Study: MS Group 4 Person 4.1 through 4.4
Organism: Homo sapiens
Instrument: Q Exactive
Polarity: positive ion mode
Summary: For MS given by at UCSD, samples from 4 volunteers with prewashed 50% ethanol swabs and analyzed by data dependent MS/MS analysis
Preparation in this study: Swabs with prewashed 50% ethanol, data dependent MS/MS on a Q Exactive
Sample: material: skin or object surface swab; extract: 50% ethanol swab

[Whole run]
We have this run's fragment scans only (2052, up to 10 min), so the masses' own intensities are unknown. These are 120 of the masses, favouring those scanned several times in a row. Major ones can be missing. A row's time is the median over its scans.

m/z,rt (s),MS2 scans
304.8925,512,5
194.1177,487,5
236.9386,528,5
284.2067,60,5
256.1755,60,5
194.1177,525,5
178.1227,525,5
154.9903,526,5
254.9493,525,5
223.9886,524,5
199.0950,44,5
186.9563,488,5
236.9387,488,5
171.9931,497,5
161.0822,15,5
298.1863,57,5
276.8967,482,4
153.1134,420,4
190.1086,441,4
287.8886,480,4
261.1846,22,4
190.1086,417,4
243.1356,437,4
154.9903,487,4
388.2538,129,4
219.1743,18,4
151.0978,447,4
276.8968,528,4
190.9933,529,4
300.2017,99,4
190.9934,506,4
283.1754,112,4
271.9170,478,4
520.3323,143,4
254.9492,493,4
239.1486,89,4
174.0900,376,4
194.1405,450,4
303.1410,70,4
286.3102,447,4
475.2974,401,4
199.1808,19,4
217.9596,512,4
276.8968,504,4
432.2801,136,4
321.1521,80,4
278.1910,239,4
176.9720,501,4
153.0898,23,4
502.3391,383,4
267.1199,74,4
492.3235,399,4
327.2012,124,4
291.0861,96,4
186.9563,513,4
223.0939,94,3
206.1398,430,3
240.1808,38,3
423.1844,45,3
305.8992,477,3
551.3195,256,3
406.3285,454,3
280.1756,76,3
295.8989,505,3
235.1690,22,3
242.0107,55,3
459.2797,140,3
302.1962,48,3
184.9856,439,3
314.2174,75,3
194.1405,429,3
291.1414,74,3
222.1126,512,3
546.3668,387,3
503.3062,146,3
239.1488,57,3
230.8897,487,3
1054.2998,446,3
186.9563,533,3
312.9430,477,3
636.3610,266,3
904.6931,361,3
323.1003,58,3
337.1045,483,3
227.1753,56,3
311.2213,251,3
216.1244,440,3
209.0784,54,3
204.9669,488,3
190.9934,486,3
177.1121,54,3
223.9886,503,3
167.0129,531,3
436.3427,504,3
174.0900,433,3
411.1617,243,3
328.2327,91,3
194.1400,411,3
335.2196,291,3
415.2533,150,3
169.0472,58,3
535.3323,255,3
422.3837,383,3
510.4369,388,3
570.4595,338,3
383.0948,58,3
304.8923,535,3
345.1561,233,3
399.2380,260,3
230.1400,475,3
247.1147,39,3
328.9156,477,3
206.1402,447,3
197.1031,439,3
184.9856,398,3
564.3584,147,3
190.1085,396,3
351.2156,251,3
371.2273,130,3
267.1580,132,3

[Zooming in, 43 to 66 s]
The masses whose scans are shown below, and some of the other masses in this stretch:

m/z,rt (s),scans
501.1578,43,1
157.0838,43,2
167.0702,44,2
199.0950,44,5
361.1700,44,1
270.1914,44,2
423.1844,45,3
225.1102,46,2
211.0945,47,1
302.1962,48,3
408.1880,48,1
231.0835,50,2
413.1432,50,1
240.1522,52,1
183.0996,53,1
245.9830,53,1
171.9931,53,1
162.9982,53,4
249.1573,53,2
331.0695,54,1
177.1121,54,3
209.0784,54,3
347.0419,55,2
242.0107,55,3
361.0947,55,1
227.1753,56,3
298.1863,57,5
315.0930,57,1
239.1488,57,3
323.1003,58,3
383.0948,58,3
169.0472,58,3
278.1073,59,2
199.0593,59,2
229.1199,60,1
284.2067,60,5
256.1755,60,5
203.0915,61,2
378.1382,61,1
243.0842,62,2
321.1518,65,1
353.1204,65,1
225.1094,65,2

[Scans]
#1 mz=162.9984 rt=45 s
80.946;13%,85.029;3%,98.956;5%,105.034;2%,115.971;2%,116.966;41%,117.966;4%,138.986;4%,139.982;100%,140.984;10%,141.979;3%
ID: Reads as inorganic or metal-containing ion. Estimated probability 0.80.

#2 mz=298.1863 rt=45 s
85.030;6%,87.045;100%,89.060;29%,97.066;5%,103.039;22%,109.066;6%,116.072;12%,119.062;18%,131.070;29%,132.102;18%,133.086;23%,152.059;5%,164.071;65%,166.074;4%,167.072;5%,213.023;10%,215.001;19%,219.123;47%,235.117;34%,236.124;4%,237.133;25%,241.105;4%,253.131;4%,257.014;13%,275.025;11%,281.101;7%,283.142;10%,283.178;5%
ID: C12H28NO7+; most likely C12H24O7 as [M+NH4]+. No structure assigned. A better scan would help confirm this. Estimated probability 0.89.
Possible structures for C12H24O7 [M+NH4]+ (probability):
  CCOC(=O)COCCOCCOCCOCCO, p=0.43
  not listed, p=0.57
Assigned peaks:
  85.030 = C4H5O2+
  87.045 = C4H7O2+
  89.060 = C4H9O2+
  103.039 = C4H7O3+
  109.066 = C7H9O+
  131.070 = C6H11O3+
  167.072 = C9H11O3+
  219.123 = C10H19O5+
  235.117 = C10H19O6+
  237.133 = C10H21O6+ loss of C2H7NO

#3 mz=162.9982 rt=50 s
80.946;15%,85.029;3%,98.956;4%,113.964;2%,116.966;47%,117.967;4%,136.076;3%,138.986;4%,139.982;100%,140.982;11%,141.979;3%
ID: Reads as inorganic or metal-containing ion. Estimated probability 0.80.

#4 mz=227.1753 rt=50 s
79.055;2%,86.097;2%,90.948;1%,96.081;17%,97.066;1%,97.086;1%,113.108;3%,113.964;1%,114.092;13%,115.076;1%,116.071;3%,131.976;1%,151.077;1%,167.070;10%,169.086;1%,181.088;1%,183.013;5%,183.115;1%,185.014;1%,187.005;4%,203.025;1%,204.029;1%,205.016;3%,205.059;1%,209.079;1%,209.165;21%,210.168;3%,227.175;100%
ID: Ion formula C12H23N2O2+; adduct and structure open. A better scan would help confirm this. Estimated probability 0.91.
Assigned peaks:
  79.055 = C6H7+ loss of C6H16N2O2
  86.097 = C5H12N+ loss of C7H11NO2
  96.081 = C6H10N+ loss of C6H13NO2
  97.066 = C6H9O+ loss of C6H14N2O
  113.108 = C6H13N2+ loss of C6H10O2
  114.092 = C6H12NO+ loss of C6H11NO
  115.076 = C6H11O2+ loss of C6H12N2
  116.071 = C5H10NO2+ loss of C7H13N
  209.165 = C12H21N2O+ loss of H2O
  227.175 = precursor

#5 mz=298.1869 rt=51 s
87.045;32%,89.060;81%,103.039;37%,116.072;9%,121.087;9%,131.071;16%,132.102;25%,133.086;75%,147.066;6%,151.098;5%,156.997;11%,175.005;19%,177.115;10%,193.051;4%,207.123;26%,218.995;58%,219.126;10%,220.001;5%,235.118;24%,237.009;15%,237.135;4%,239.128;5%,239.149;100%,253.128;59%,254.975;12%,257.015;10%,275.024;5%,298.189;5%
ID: Best ion formula, uncertain: C12H28NO7+. Estimated probability 0.59.
Assigned peaks:
  87.045 = C4H7O2+
  89.060 = C4H9O2+
  103.039 = C4H7O3+
  121.087 = C5H13O3+ loss of C7H15NO4
  131.071 = C6H11O3+
  147.066 = C6H11O4+
  207.123 = C9H19O5+ loss of C3H9NO2
  235.118 = C10H19O6+
  237.135 = C10H21O6+ loss of C2H7NO
  239.149 = C10H23O6+ loss of C2H5NO
  253.128 = C10H21O7+ loss of C2H7N
  298.189 = precursor

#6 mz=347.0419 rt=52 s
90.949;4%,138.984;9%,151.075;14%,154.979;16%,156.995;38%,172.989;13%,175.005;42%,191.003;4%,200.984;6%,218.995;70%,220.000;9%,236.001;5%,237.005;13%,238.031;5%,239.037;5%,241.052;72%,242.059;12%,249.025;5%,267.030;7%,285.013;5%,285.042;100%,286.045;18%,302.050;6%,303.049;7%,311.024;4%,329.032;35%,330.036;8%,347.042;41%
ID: Reads as metal adduct ion. Estimated probability 0.59.

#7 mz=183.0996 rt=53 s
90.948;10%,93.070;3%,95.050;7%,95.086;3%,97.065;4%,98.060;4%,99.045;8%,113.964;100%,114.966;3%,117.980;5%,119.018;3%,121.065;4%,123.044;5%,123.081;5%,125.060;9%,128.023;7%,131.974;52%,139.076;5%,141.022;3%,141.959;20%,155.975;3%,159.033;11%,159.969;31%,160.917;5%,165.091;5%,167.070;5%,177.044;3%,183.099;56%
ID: Best ion formula, uncertain: C6H11N6O+. A better scan would help confirm this. Much of the strong signal is not assigned to this ion.

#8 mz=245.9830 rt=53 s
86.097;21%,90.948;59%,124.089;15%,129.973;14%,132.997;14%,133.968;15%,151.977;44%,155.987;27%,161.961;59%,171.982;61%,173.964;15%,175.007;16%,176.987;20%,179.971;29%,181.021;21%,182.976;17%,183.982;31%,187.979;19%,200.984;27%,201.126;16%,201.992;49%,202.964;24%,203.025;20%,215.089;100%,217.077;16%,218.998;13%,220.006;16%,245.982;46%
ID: Reads as iron adduct ion (FeC8H6N4O2+). Estimated probability 0.80.

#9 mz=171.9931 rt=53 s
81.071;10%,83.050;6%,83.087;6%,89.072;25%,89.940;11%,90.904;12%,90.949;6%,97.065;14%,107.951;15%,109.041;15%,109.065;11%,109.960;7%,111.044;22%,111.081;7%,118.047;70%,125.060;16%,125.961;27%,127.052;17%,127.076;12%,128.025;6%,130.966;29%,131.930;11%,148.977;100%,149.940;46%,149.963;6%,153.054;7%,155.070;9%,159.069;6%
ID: Reads as inorganic or metal-containing ion. A better scan would help confirm this. Estimated probability 0.78.

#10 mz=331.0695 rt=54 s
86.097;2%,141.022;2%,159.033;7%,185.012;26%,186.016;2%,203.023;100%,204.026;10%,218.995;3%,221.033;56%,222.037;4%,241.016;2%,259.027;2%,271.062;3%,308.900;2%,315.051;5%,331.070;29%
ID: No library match. Tentative formulas, best first: C12H16N2O7P+ 0.25. Mass differences fit C6H10O4 to 185.012.

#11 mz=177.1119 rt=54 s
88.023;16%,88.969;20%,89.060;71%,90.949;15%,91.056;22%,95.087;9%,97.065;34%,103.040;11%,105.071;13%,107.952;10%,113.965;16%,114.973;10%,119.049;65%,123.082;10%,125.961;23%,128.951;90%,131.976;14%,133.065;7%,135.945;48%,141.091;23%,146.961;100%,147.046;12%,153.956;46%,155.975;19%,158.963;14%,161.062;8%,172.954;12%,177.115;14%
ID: Best ion formula, uncertain: C8H17O4+. Much of the strong signal is not assigned to this ion.

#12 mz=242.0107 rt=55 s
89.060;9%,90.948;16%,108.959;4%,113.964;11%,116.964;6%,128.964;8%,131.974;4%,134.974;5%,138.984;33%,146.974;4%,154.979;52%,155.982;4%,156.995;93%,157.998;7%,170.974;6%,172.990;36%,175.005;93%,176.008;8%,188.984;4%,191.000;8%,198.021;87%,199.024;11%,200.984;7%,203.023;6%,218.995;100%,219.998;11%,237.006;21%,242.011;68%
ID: Reads as iron adduct ion (FeC8H12NO4+). Estimated probability 0.91.

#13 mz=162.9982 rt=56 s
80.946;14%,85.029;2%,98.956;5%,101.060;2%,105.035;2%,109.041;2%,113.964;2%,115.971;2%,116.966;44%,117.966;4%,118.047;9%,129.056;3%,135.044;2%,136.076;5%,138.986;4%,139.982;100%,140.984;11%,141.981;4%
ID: Reads as inorganic or metal-containing ion. Estimated probability 0.80.

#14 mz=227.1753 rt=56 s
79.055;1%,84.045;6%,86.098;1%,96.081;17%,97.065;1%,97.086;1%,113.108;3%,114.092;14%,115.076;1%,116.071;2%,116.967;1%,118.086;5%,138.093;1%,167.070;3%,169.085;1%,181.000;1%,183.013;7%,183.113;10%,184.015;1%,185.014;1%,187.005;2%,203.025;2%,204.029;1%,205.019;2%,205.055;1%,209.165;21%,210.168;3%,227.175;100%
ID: Ion formula C12H23N2O2+; adduct and structure open. A better scan would help confirm this. Estimated probability 0.91.
Assigned peaks:
  79.055 = C6H7+ loss of C6H16N2O2
  84.045 = C4H6NO+ loss of C8H17NO
  96.081 = C6H10N+ loss of C6H13NO2
  97.065 = C6H9O+ loss of C6H14N2O
  113.108 = C6H13N2+ loss of C6H10O2
  114.092 = C6H12NO+ loss of C6H11NO
  115.076 = C6H11O2+ loss of C6H12N2
  116.071 = C5H10NO2+ loss of C7H13N
  118.086 = C5H12NO2+ loss of C7H11N
  183.113 = C9H15N2O2+ loss of C3H8
  209.165 = C12H21N2O+ loss of H2O
  227.175 = precursor

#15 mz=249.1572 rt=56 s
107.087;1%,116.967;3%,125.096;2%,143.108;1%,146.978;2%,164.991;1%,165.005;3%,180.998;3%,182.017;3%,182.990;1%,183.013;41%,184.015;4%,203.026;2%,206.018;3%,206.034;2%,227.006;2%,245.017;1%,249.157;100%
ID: Best ion formula, uncertain: C12H22N2NaO2+. This ion alone may not settle the call.

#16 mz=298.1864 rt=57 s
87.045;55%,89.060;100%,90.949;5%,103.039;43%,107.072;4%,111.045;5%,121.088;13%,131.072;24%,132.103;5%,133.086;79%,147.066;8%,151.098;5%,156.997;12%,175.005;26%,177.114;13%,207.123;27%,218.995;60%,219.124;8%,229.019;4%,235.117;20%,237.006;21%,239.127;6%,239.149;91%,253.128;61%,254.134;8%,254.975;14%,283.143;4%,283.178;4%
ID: Best ion formula, uncertain: C12H28NO7+. Estimated probability 0.59.
Assigned peaks:
  87.045 = C4H7O2+
  89.060 = C4H9O2+
  103.039 = C4H7O3+
  111.045 = C6H7O2+
  147.066 = C6H11O4+
  151.098 = C6H15O4+ loss of C6H13NO3
  207.123 = C9H19O5+ loss of C3H9NO2
  219.124 = C10H19O5+
  235.117 = C10H19O6+
  239.149 = C10H23O6+ loss of C2H5NO
  253.128 = C10H21O7+ loss of C2H7N

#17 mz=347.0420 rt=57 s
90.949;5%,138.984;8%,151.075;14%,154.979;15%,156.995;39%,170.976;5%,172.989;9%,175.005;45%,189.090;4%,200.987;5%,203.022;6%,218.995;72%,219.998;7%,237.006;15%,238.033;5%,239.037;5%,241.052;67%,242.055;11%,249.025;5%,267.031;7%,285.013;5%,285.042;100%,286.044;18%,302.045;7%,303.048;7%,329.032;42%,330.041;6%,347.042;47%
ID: Reads as metal adduct ion. Estimated probability 0.59.

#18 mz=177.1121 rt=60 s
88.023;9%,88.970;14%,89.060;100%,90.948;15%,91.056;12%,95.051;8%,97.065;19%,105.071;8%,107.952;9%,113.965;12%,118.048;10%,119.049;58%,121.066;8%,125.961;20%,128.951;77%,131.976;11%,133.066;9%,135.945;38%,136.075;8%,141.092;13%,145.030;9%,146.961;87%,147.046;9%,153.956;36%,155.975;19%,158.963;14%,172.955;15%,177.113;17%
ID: Best ion formula, uncertain: C8H17O4+. Much of the strong signal is not assigned to this ion.

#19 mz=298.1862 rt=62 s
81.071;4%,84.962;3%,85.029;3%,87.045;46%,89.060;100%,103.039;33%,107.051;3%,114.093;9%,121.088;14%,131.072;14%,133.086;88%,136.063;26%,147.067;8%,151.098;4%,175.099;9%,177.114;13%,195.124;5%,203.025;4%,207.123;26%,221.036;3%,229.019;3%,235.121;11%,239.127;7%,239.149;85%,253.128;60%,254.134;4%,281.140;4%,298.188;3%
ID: C12H28NO7+; most likely C12H24O7 as [M+NH4]+. No structure assigned. A better scan would help confirm this. Estimated probability 0.89.
Possible structures for C12H24O7 [M+NH4]+ (probability):
  CCOC(=O)COCCOCCOCCOCCO, p=0.43
  not listed, p=0.57
Assigned peaks:
  87.045 = C4H7O2+
  89.060 = C4H9O2+
  103.039 = C4H7O3+
  195.124 = C8H19O5+ loss of C4H9NO2
  207.123 = C9H19O5+ loss of C3H9NO2
  239.149 = C10H23O6+ loss of C2H5NO
  253.128 = C10H21O7+ loss of C2H7N
  298.188 = precursor

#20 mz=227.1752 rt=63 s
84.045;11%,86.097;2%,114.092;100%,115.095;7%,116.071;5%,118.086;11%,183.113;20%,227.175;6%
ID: Ion formula C12H23N2O2+; adduct and structure open. Estimated probability 0.92. Likely class: Carboxylic acids and derivatives.
Assigned peaks:
  84.045 = C4H6NO+ loss of C8H17NO
  114.092 = C6H12NO+ loss of C6H11NO
  116.071 = C5H10NO2+ loss of C7H13N
  118.086 = C5H12NO2+ loss of C7H11N
  183.113 = C9H15N2O2+ loss of C3H8
  227.175 = precursor

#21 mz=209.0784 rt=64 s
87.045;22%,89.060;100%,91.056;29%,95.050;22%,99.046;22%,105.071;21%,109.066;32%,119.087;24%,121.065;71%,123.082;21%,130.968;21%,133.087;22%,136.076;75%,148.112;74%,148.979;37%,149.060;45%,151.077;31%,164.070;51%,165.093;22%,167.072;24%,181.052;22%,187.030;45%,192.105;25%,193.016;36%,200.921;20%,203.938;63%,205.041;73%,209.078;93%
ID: Best ion formula, uncertain: C9H14NaO4+. A better scan would help confirm this. Much of the strong signal is not assigned to this ion.

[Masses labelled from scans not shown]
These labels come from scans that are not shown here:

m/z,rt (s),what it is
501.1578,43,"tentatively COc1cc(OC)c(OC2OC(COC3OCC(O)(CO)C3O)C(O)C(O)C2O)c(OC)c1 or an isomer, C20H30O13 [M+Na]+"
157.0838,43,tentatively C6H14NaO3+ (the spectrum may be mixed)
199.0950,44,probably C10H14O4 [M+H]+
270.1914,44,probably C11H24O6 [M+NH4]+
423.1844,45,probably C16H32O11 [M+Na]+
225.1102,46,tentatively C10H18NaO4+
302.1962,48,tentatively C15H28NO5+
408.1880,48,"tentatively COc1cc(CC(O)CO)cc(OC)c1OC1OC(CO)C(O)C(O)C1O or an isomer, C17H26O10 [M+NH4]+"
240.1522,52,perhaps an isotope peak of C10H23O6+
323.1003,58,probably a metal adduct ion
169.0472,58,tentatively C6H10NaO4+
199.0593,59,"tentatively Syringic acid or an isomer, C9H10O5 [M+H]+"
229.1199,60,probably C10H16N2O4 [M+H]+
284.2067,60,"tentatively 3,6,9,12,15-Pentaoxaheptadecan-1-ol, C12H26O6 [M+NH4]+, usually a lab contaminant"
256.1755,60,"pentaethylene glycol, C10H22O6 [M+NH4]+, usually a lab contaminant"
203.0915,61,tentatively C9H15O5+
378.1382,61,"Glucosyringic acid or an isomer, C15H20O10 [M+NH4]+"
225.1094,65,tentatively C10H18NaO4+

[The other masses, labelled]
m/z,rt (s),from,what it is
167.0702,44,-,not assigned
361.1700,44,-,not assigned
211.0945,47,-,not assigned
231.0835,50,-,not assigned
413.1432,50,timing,probably [M+Na]+ of the molecule that gives 408.1880 (tentatively COc1cc(CC(O)CO)cc(OC)c1OC1OC(CO)C(O)C(O)C1O or an isomer)
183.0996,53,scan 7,tentatively C6H11N6O+ (the spectrum may be mixed)
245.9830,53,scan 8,probably an iron adduct ion
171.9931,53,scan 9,probably an inorganic or metal-containing ion
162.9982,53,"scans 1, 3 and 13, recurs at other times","probably an inorganic or metal-containing ion (perhaps background, or a peak's tail)"
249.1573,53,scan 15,tentatively C12H22N2NaO2+
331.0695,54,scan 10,not assigned
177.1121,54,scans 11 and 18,tentatively C8H17O4+ (the spectrum may be mixed)
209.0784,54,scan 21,tentatively C9H14NaO4+ (the spectrum may be mixed)
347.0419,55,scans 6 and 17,probably a metal adduct ion
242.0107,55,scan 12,probably an iron adduct ion
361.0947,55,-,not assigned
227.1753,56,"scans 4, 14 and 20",probably C12H23N2O2+
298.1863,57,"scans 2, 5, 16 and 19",probably C12H24O7 [M+NH4]+
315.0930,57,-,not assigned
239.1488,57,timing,"probably [M+H]+ of the molecule that gives 256.1755 (pentaethylene glycol), usually a lab contaminant"
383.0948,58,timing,probably [M+Na]+ of the molecule that gives 378.1382 (Glucosyringic acid or an isomer)
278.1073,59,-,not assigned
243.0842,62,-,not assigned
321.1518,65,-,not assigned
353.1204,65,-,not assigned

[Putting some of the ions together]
- At 48 s, 2 masses probably come from one molecule, tentatively COc1cc(CC(O)CO)cc(OC)c1OC1OC(CO)C(O)C(O)C1O or an isomer (C17H26O10): 408.1880 [M+NH4]+ and 413.1432 [M+Na]+.
- At 60 s, 2 masses probably come from one molecule, pentaethylene glycol (C10H22O6), usually a lab contaminant: 256.1755 [M+NH4]+ and 239.1488 [M+H]+.
- At 61 s, 2 masses probably come from one molecule, Glucosyringic acid or an isomer (C15H20O10): 378.1382 [M+NH4]+ and 383.0948 [M+Na]+.